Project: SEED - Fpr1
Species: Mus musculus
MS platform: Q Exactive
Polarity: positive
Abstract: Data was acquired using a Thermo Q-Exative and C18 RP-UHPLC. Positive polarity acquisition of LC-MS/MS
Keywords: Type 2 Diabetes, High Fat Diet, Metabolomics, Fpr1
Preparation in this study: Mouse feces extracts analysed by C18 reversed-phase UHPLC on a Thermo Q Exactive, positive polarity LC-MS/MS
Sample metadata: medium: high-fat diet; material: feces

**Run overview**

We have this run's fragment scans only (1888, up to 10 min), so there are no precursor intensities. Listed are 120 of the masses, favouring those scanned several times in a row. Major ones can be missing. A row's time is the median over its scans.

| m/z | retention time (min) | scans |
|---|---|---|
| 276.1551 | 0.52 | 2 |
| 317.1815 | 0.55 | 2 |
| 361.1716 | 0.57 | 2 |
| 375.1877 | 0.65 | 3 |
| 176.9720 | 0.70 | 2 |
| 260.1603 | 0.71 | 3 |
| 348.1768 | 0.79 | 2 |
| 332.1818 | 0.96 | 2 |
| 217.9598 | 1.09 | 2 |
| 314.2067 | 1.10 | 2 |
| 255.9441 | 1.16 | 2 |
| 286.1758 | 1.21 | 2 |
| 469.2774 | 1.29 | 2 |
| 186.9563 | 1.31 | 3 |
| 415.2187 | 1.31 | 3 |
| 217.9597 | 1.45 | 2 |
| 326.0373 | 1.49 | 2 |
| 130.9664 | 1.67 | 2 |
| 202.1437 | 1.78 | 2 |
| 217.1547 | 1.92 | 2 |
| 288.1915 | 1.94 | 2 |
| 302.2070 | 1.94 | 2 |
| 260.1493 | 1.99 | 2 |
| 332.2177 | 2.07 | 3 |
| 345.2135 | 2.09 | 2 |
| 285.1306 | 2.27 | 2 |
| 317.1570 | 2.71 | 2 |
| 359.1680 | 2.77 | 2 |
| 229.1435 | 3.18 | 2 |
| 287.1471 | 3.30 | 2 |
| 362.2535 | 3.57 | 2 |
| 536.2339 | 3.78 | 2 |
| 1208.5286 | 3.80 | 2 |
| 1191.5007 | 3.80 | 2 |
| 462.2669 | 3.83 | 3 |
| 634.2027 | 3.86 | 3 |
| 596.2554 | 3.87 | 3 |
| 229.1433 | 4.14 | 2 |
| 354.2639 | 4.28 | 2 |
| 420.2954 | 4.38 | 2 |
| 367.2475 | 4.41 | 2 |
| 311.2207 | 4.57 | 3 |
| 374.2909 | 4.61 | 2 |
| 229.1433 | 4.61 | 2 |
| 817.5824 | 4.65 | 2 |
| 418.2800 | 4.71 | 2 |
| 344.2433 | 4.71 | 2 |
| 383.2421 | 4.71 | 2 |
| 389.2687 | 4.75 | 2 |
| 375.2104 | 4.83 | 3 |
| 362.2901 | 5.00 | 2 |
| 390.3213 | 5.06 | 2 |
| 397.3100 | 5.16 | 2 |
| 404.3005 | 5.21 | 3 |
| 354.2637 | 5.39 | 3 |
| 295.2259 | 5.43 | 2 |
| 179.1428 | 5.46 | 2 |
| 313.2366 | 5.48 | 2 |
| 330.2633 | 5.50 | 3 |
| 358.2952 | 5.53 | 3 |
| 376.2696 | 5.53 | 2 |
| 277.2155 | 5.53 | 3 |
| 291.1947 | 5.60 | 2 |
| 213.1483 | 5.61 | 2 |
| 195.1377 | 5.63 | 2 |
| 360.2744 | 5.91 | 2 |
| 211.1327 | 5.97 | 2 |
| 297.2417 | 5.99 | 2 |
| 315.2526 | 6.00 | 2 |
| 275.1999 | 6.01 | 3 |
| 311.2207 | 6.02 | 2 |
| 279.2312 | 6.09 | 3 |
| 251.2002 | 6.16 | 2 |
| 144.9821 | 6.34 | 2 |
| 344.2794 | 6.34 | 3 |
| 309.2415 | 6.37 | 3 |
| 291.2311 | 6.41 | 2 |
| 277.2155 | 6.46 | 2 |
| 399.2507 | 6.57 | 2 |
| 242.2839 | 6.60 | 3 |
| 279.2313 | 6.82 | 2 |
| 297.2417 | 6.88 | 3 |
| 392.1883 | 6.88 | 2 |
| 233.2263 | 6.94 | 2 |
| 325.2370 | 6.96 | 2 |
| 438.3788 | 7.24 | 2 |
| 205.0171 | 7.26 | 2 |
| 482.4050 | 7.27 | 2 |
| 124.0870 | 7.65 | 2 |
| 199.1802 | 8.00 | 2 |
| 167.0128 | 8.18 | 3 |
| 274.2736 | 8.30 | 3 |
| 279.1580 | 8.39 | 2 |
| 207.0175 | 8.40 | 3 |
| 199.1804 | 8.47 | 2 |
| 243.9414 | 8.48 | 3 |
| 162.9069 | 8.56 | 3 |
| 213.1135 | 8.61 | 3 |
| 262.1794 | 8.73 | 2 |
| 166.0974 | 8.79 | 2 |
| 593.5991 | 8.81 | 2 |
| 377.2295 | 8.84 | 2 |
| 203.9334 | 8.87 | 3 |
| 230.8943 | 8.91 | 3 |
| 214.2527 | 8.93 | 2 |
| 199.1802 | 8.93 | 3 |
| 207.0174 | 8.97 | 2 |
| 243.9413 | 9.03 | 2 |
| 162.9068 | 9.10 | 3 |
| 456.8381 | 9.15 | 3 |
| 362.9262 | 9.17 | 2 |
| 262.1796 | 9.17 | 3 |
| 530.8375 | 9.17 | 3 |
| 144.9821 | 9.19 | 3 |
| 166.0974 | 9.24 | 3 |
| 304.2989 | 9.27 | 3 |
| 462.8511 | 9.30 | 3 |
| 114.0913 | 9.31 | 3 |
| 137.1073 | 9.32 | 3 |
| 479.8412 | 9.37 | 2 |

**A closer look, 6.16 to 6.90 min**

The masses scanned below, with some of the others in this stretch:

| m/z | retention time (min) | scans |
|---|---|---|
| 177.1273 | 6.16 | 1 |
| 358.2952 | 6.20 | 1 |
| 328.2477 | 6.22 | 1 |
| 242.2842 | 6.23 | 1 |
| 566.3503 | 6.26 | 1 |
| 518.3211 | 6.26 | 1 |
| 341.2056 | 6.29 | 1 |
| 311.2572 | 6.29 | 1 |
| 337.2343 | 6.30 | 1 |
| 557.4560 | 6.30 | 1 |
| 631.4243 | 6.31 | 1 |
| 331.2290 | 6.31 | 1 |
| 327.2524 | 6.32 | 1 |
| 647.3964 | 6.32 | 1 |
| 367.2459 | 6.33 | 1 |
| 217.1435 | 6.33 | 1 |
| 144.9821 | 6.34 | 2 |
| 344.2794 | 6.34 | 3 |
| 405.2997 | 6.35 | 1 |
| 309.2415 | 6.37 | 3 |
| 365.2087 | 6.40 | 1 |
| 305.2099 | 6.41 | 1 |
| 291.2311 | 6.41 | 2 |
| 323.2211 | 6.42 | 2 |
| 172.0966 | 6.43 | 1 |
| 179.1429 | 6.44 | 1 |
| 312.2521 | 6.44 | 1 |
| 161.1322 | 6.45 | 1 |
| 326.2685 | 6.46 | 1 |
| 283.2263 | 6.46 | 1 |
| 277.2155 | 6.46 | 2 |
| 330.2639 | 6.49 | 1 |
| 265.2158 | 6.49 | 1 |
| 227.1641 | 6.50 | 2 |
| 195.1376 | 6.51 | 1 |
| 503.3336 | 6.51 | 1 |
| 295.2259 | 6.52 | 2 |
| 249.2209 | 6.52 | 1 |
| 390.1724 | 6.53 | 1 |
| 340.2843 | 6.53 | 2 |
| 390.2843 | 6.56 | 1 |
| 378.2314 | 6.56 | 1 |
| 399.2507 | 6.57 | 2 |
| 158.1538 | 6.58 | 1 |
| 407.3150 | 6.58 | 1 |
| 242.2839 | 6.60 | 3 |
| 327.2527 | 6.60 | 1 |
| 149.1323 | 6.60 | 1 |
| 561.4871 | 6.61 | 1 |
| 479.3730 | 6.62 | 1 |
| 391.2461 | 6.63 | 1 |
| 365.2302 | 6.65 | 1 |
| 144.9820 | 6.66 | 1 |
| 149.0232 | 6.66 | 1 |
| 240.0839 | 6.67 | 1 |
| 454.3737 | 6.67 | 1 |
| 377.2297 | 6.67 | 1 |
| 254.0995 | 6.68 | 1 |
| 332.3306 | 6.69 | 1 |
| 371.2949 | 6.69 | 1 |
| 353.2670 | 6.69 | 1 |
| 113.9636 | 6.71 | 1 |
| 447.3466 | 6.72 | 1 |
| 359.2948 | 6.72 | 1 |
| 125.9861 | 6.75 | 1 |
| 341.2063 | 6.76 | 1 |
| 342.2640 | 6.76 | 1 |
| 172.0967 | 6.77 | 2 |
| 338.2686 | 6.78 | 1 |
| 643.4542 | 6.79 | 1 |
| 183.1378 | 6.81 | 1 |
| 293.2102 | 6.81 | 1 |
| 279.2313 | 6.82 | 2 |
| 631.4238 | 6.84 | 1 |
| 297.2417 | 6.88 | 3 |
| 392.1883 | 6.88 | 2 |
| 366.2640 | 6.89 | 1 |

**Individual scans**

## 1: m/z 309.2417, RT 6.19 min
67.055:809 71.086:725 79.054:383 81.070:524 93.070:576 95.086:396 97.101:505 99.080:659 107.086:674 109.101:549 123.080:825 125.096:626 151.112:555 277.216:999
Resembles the [M+H-H2O]+ spectrum of FA 18:1;O methyl ester (m/z 295.2632); the precursor differs by +O -H2. That gives C19H33O3+. The scaffold is a hypothesis.
Annotated peaks:
  67.055 C5H7+
  71.086 C5H11+
  79.054 C6H7+
  81.070 C6H9+
  93.070 C7H9+
  95.086 C7H11+
  97.101 C7H13+
  99.080 C6H11O+
  107.086 C8H11+
  109.101 C8H13+
  123.080 C8H11O+
  125.096 C8H13O+
  151.112 C10H15O+
  277.216 C18H29O2+

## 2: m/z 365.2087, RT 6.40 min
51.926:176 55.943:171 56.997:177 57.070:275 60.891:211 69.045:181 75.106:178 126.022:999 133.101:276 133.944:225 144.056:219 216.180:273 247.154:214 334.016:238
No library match. Formula: undetermined. Fragments with one fitting formula: 133.101 C10H13+, 69.045 C3H5N2+, 57.070 C4H9+, 56.997 C2HO2+.

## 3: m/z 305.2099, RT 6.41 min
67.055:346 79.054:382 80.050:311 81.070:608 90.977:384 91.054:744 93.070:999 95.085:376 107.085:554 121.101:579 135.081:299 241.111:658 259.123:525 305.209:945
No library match. Formula: undetermined. Fragments with one fitting formula: 135.081 C9H11O+, 121.101 C9H13+, 107.085 C8H11+, 95.085 C7H11+, 93.070 C7H9+, 91.054 C7H7+, 81.070 C6H9+, 80.050 C5H6N+, 79.054 C6H7+, 67.055 C5H7+.

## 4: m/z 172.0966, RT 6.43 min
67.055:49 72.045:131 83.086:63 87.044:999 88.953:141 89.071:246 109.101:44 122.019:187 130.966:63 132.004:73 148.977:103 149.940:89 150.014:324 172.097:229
Tentative composition C8H14NO3+. Confidence 0.72.
Annotated peaks:
  67.055 C5H7+
  72.045 C3H6NO+
  83.086 C6H11+
  87.044 C4H7O2+
  172.097 C8H14NO3+ (precursor)

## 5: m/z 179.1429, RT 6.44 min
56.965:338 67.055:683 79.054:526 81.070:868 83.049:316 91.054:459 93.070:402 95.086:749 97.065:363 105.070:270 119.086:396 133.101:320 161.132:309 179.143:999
The ion is C12H19O+. Confidence 0.99.
Annotated peaks:
  67.055 C5H7+
  79.054 C6H7+
  81.070 C6H9+
  83.049 C5H7O+
  91.054 C7H7+
  93.070 C7H9+
  95.086 C7H11+
  97.065 C6H9O+
  105.070 C8H9+
  119.086 C9H11+
  133.101 C10H13+
  161.132 C12H17+
  179.143 C12H19O+ (precursor)

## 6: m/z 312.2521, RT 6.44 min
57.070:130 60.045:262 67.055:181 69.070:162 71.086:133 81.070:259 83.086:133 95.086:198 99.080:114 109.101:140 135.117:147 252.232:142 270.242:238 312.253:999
The ion is C18H34NO3+. Confidence 0.99.
Annotated peaks:
  57.070 C4H9+
  60.045 C2H6NO+
  67.055 C5H7+
  69.070 C5H9+
  71.086 C5H11+
  81.070 C6H9+
  83.086 C6H11+
  95.086 C7H11+
  99.080 C6H11O+
  109.101 C8H13+
  135.117 C10H15+
  252.232 C16H30NO+
  270.242 C16H32NO2+
  312.253 C18H34NO3+ (precursor)

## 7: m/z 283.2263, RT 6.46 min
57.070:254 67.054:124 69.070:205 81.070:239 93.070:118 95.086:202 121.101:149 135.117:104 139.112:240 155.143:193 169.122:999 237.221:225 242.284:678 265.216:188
Tentative composition C17H31O3+. May be an in-source fragment. Confidence 0.86.
Annotated peaks:
  57.070 C4H9+
  67.054 C5H7+
  69.070 C5H9+
  81.070 C6H9+
  93.070 C7H9+
  95.086 C7H11+
  121.101 C9H13+
  135.117 C10H15+
  139.112 C9H15O+
  155.143 C10H19O+
  169.122 C10H17O2+
  237.221 C16H29O+
  265.216 C17H29O2+

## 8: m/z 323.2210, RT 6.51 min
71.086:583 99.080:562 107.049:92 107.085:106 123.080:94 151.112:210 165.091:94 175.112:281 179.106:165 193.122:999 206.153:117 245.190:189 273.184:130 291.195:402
Tentatively the lipid FA 18:4;O2 methyl ester (C19H30O4, [M+H]+). Confidence 0.52.
Annotated peaks:
  71.086 C5H11+
  99.080 C6H11O+
  107.049 C7H7O+
  107.085 C8H11+
  123.080 C8H11O+
  151.112 C10H15O+
  165.091 C10H13O2+
  175.112 C12H15O+
  179.106 C11H15O2+
  193.122 C12H17O2+
  245.190 C17H25O+
  273.184 C18H25O2+
  291.195 C18H27O3+

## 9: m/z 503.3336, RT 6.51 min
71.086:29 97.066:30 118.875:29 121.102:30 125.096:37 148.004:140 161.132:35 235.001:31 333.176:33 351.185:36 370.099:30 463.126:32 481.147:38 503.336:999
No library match. Formula: undetermined. Fragments with one fitting formula: 161.132 C12H17+, 121.102 C9H13+, 97.066 C6H9O+, 71.086 C5H11+.

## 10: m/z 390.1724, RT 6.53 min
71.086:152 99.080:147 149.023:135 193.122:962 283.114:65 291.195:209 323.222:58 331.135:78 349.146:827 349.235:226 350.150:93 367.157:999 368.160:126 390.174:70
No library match. Formula: undetermined. Fragments with one fitting formula: 71.086 C5H11+.

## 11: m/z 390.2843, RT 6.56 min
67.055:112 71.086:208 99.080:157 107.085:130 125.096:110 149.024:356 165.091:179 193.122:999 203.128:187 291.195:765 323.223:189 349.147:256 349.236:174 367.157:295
Tentative composition C20H40NO6+. Confidence 0.70.
Annotated peaks:
  67.055 C5H7+
  71.086 C5H11+
  99.080 C6H11O+
  107.085 C8H11+
  125.096 C8H13O+
  149.024 C8H5O3+
  165.091 C10H13O2+
  193.122 C12H17O2+
  203.128 C10H19O4+
  291.195 C18H27O3+
  323.223 C19H31O4+

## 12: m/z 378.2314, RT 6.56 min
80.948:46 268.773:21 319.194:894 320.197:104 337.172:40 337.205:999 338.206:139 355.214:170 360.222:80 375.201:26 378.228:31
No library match. Formula candidates: C18H36NO5S+ 0.23.

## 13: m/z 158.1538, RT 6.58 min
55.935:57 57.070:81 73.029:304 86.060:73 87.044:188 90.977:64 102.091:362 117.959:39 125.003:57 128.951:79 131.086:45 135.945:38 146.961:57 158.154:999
Ion C9H20NO+, likely [M+H]+ of C9H19NO; structure open.

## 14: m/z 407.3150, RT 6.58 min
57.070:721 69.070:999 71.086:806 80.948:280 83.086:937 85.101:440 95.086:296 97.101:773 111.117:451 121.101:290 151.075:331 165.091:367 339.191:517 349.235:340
Tentative composition C25H43O4+. Confidence 0.69.
Annotated peaks:
  57.070 C4H9+
  69.070 C5H9+
  71.086 C5H11+
  83.086 C6H11+
  85.101 C6H13+
  95.086 C7H11+
  97.101 C7H13+
  111.117 C8H15+
  121.101 C9H13+
  151.075 C9H11O2+
  165.091 C10H13O2+
  349.235 C21H33O4+

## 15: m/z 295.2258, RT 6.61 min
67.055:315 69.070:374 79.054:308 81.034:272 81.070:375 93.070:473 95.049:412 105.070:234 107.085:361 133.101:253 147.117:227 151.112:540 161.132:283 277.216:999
Ion C18H31O3+, likely [M+H]+ of C18H30O3; structure open. Confidence 0.99.
Annotated peaks:
  67.055 C5H7+
  69.070 C5H9+
  79.054 C6H7+
  81.034 C5H5O+
  81.070 C6H9+
  93.070 C7H9+
  95.049 C6H7O+
  105.070 C8H9+
  107.085 C8H11+
  133.101 C10H13+
  147.117 C11H15+
  151.112 C10H15O+
  161.132 C12H17+
  277.216 C18H29O2+

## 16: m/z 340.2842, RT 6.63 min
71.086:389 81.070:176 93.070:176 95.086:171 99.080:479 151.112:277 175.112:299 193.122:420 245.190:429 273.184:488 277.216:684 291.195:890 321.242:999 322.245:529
Tentative composition C20H38NO3+. Confidence 0.77.
Annotated peaks:
  71.086 C5H11+
  81.070 C6H9+
  93.070 C7H9+
  95.086 C7H11+
  99.080 C6H11O+
  151.112 C10H15O+
  175.112 C12H15O+
  245.190 C17H25O+
  277.216 C18H29O2+

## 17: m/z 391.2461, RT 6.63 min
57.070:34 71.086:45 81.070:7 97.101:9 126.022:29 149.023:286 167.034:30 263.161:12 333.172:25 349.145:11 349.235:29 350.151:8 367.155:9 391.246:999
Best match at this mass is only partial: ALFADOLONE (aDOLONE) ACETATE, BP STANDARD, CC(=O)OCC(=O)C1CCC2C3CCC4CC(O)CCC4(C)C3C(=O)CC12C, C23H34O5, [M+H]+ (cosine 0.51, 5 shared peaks). Formula: undetermined. Fragments with one fitting formula: 71.086 C5H11+, 57.070 C4H9+.

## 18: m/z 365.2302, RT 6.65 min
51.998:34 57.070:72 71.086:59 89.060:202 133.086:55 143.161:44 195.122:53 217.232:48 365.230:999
Tentative composition C19H34NaO5+. This spectrum alone may not be enough to confirm it. Confidence 0.52.
Annotated peaks:
  57.070 C4H9+
  71.086 C5H11+
  195.122 C8H19O5+
  365.230 C19H34NaO5+ (precursor)

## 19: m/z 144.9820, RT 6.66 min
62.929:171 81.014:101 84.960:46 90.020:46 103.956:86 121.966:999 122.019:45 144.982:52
Likely inorganic or metal-containing ion. A better scan would help confirm this. Confidence 0.77.

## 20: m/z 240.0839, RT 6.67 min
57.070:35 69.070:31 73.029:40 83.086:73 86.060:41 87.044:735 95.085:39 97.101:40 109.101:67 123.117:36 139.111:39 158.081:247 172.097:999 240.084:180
Tentative composition C9H15NNaO5+. This ion alone may not settle the call. Confidence 0.68.
Annotated peaks:
  73.029 C3H5O2+
  83.086 C6H11+
  86.060 C4H8NO+
  87.044 C4H7O2+
  97.101 C7H13+
  109.101 C8H13+
  158.081 C7H12NO3+
  172.097 C8H14NO3+
  240.084 C9H15NNaO5+ (precursor)

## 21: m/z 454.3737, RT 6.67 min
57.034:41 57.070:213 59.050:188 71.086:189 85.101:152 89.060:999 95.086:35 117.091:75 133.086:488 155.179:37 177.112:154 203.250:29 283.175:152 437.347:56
[M+NH4]+ of C23H48O7; a weak lead is CCCCCCCCCCCOCCOCCOCCOCCOCCOCCO or something close to it. Confidence 0.66. Likely class: Organooxygen compounds.
Annotated peaks:
  57.034 C3H5O+
  57.070 C4H9+
  59.050 C3H7O+
  71.086 C5H11+
  85.101 C6H13+
  89.060 C4H9O2+
  117.091 C6H13O2+
  133.086 C6H13O3+
  177.112 C8H17O4+
  283.175 C12H27O7+
  437.347 C23H49O7+

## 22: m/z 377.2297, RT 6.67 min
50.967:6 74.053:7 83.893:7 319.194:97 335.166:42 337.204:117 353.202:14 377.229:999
Tentative composition C20H34NaO5+. This ion alone may not settle the call.

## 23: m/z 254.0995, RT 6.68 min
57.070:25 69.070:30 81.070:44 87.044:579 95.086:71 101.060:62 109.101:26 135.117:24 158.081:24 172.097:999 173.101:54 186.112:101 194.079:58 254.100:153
[M+Na]+ of C10H17NO5; best candidate, uncertain: 2-[acetyl(2-acetyloxyethyl)amino]ethyl acetate, CC(=O)OCCN(CCOC(C)=O)C(C)=O. Confidence 0.64.
Chance of each structure for C10H17NO5 [M+Na]+:
  2-[acetyl(2-acetyloxyethyl)amino]ethyl acetate, CC(=O)OCCN(CCOC(C)=O)C(C)=O, p=64%
  other, p=36%
Annotated peaks:
  81.070 C6H9+
  87.044 C4H7O2+
  95.086 C7H11+
  101.060 C5H9O2+
  172.097 C8H14NO3+
  186.112 C9H16NO3+
  194.079 C8H13NNaO3+
  254.100 C10H17NNaO5+ (precursor)

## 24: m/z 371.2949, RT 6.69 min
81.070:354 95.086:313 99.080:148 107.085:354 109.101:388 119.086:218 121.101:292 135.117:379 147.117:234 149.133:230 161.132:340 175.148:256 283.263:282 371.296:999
Likely Methyl Deoxycholate, COC(=O)CCC(C)C1CCC2C3CCC4CC(O)CCC4(C)C3CC(O)C12C or a close isomer (C25H42O4, [M+H-2H2O]+). Confidence 0.71.
Chance of each structure:
  Methyl Deoxycholate, COC(=O)CCC(C)C1CCC2C3CCC4CC(O)CCC4(C)C3CC(O)C12C as [M+H-2H2O]+, p=18%
  CC(CC(C)C1CCC2C3C(O)CC4CC(O)CCC4(C)C3CCC12C)C(=O)O as [M+H-2H2O]+, p=7%
  COC(=O)CCC(C)C1CCC2C3CCC4CC(O)CCC4(C)C3C(O)CC12C as [M+H-2H2O]+, p=7%
  CC(CCC(=O)O)C1CCC2C3C(O)C(C)C4CC(O)CCC4(C)C3CCC12C as [M+H-2H2O]+, p=4%
  COC(=O)CCC(C)C1CCC2C3CCC4C=CCCC4(C)C3CC(O)C12C as [M+H-H2O]+, p=4%
  other, p=60%
Annotated peaks:
  81.070 C6H9+
  95.086 C7H11+
  99.080 C6H11O+
  107.085 C8H11+
  109.101 C8H13+
  119.086 C9H11+
  121.101 C9H13+
  135.117 C10H15+
  147.117 C11H15+
  149.133 C11H17+
  161.132 C12H17+
  175.148 C13H19+
  283.263 C18H35O2+
  371.296 C25H39O2+ (precursor)

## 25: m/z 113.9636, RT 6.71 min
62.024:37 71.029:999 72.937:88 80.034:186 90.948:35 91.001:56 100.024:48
Likely iron adduct ion: FeC2H4NO+. A better scan would help confirm this. Confidence 0.94.

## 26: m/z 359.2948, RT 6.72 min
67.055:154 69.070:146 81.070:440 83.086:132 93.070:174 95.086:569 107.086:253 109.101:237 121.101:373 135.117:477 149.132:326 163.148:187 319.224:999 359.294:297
[M+H-H2O]+ of C24H40O3; best candidate, uncertain: Lithocholic acid, CC(CCC(=O)O)C1CCC2C3CCC4CC(O)CCC4(C)C3CCC12C. Confidence 0.58.
Chance of each structure for C24H40O3 [M+H-H2O]+:
  Lithocholic acid, CC(CCC(=O)O)C1CCC2C3CCC4CC(O)CCC4(C)C3CCC12C, p=58%
  CC(CCC(=O)O)C1CCC2C3CCC4CCCC(O)C4(C)C3CCC12C, p=4%
  7alpha-Hydroxy-5beta-cholan-24-oic Acid, CC(CCC(=O)O)C1CCC2C3C(O)CC4CCCCC4(C)C3CCC12C, p=3%
  other, p=35%
Annotated peaks:
  67.055 C5H7+
  69.070 C5H9+
  81.070 C6H9+
  83.086 C6H11+
  93.070 C7H9+
  95.086 C7H11+
  107.086 C8H11+
  109.101 C8H13+
  121.101 C9H13+
  135.117 C10H15+
  149.132 C11H17+
  163.148 C12H19+
  359.294 C24H39O2+ (precursor)

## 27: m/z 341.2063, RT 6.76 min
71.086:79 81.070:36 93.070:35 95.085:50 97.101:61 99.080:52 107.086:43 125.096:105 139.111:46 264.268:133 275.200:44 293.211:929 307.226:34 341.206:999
Tentative composition C17H29N2O5+. This spectrum alone may not be enough to confirm it.

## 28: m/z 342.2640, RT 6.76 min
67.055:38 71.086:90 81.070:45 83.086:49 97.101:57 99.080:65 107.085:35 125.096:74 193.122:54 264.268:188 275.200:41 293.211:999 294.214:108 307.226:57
Tentatively the lipid FA 18:3;O2 methyl ester (C19H32O4, [M+NH4]+). Confidence 0.51.
Annotated peaks:
  71.086 C5H11+
  81.070 C6H9+
  83.086 C6H11+
  97.101 C7H13+
  99.080 C6H11O+
  125.096 C8H13O+
  264.268 C18H34N+
  275.200 C18H27O2+
  293.211 C18H29O3+
  307.226 C19H31O3+

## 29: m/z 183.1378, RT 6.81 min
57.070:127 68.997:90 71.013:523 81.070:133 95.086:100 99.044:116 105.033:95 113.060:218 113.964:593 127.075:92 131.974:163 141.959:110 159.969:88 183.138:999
Ion C11H19O2+, likely [M+H]+ of C11H18O2; structure open. Confidence 0.94.
Annotated peaks:
  57.070 C4H9+
  68.997 C3HO2+
  71.013 C3H3O2+
  81.070 C6H9+
  95.086 C7H11+
  99.044 C5H7O2+
  113.060 C6H9O2+
  127.075 C7H11O2+
  183.138 C11H19O2+ (precursor)

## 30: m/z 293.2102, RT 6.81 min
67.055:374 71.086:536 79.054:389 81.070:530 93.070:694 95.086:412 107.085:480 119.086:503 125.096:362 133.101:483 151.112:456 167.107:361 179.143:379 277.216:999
The ion is C18H29O3+. May be an in-source fragment. Confidence 1.00.
Annotated peaks:
  67.055 C5H7+
  71.086 C5H11+
  79.054 C6H7+
  81.070 C6H9+
  93.070 C7H9+
  95.086 C7H11+
  107.085 C8H11+
  119.086 C9H11+
  125.096 C8H13O+
  133.101 C10H13+
  151.112 C10H15O+
  167.107 C10H15O2+
  179.143 C12H19O+

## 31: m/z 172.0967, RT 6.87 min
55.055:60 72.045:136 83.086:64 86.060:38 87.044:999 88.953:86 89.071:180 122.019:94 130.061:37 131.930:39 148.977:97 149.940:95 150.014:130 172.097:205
Tentative composition C8H14NO3+. Confidence 0.72.
Annotated peaks:
  55.055 C4H7+
  72.045 C3H6NO+
  83.086 C6H11+
  87.044 C4H7O2+
  172.097 C8H14NO3+ (precursor)

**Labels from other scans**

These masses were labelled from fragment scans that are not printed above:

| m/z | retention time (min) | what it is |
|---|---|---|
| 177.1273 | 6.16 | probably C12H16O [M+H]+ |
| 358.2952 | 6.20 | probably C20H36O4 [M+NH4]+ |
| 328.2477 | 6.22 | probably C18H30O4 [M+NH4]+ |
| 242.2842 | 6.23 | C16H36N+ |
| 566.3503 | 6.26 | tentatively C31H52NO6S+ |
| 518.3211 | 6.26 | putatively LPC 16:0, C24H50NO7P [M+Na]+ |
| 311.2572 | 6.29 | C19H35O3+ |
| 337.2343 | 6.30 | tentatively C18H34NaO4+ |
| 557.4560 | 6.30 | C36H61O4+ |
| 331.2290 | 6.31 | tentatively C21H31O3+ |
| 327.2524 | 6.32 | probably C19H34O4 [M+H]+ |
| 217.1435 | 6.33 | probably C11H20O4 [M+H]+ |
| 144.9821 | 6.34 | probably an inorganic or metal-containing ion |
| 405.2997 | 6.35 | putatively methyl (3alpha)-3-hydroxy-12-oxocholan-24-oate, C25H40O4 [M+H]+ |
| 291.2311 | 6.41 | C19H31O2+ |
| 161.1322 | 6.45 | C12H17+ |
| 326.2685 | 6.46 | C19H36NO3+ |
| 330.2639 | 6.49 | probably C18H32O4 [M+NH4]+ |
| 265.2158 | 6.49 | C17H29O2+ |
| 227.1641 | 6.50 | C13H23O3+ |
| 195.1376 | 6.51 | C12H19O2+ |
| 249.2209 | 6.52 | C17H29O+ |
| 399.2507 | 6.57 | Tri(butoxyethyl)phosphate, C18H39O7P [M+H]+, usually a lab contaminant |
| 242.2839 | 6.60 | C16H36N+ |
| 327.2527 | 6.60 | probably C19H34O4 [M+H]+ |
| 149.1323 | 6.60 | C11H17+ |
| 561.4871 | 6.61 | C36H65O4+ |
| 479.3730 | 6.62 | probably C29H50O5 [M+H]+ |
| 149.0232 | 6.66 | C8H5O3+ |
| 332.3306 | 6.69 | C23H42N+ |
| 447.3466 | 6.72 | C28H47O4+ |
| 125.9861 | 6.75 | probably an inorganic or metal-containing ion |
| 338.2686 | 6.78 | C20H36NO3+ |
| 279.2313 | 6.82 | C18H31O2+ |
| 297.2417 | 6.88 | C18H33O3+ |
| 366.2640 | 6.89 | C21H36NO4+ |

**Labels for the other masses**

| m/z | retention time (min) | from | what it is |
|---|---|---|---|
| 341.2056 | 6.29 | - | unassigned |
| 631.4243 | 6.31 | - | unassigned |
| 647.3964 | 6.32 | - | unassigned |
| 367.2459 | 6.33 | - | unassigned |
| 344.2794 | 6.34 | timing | probably [M+NH4]+ of the molecule that gives 327.2524 (C19H34O4) |
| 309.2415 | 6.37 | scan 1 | C19H33O3+ |
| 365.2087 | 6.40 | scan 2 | unassigned |
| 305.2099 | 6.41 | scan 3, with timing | probably [M+H-H2O]+ of the molecule that gives 323.2211 (tentatively FA 18:4;O2 methyl ester) |
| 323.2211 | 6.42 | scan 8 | tentatively FA 18:4;O2 methyl ester, C19H30O4 [M+H]+ |
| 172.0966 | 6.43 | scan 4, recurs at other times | tentatively C8H14NO3+ (perhaps background, or a peak's tail) |
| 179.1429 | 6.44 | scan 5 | C12H19O+ |
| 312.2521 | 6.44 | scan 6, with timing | probably [M+NH4]+ of the molecule that gives 295.2259 (C18H30O3) |
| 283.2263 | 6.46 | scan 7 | tentatively C17H31O3+ |
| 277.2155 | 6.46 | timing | probably [M+H-H2O]+ of the molecule that gives 295.2259 (C18H30O3) |
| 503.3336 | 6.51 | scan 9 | unassigned |
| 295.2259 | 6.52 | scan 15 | probably C18H30O3 [M+H]+ |
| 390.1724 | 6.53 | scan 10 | unassigned |
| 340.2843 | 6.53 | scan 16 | tentatively C20H38NO3+ |
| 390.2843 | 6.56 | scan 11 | tentatively C20H40NO6+ |
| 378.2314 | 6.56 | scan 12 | unassigned |
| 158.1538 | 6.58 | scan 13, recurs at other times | probably C9H19NO [M+H]+ (perhaps background, or a peak's tail) |
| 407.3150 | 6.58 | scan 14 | tentatively C25H43O4+ |
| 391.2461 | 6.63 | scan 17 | unassigned |
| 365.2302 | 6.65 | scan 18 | tentatively C19H34NaO5+ |
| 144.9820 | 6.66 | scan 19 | probably an inorganic or metal-containing ion |
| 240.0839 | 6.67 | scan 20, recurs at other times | tentatively C9H15NNaO5+ (perhaps background, or a peak's tail) |
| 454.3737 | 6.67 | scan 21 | tentatively CCCCCCCCCCCOCCOCCOCCOCCOCCOCCO or an isomer, C23H48O7 [M+NH4]+, usually a lab contaminant |
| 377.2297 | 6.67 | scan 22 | tentatively C20H34NaO5+ |
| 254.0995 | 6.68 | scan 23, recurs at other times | tentatively 2-[acetyl(2-acetyloxyethyl)amino]ethyl acetate, C10H17NO5 [M+Na]+, usually a lab contaminant (perhaps background, or a peak's tail) |
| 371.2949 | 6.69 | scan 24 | likely Methyl Deoxycholate or an isomer, C25H42O4 [M+H-2H2O]+ |
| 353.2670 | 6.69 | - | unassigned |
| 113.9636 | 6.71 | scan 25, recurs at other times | probably an iron adduct ion (perhaps background, or a peak's tail) |
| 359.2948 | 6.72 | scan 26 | tentatively Lithocholic acid, C24H40O3 [M+H-H2O]+ |
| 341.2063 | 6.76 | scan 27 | tentatively C17H29N2O5+ |
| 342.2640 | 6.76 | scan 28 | tentatively FA 18:3;O2 methyl ester, C19H32O4 [M+NH4]+ |
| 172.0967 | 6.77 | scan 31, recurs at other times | tentatively C8H14NO3+ (perhaps background, or a peak's tail) |
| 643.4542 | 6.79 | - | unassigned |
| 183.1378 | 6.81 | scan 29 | probably C11H18O2 [M+H]+ |
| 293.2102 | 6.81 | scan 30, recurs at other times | C18H29O3+ (perhaps background, or a peak's tail) |
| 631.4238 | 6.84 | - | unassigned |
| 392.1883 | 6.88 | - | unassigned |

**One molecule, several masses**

- At 6.32 min, 2 masses probably come from one molecule, C19H34O4: 327.2524 [M+H]+ and 344.2794 [M+NH4]+.
- At 6.42 min, 2 masses probably come from one molecule, tentatively FA 18:4;O2 methyl ester (C19H30O4): 323.2211 [M+H]+ and 305.2099 [M+H-H2O]+.
- At 6.52 min, 3 masses probably come from one molecule, C18H30O3: 295.2259 [M+H]+, 312.2521 [M+NH4]+ and 277.2155 [M+H-H2O]+.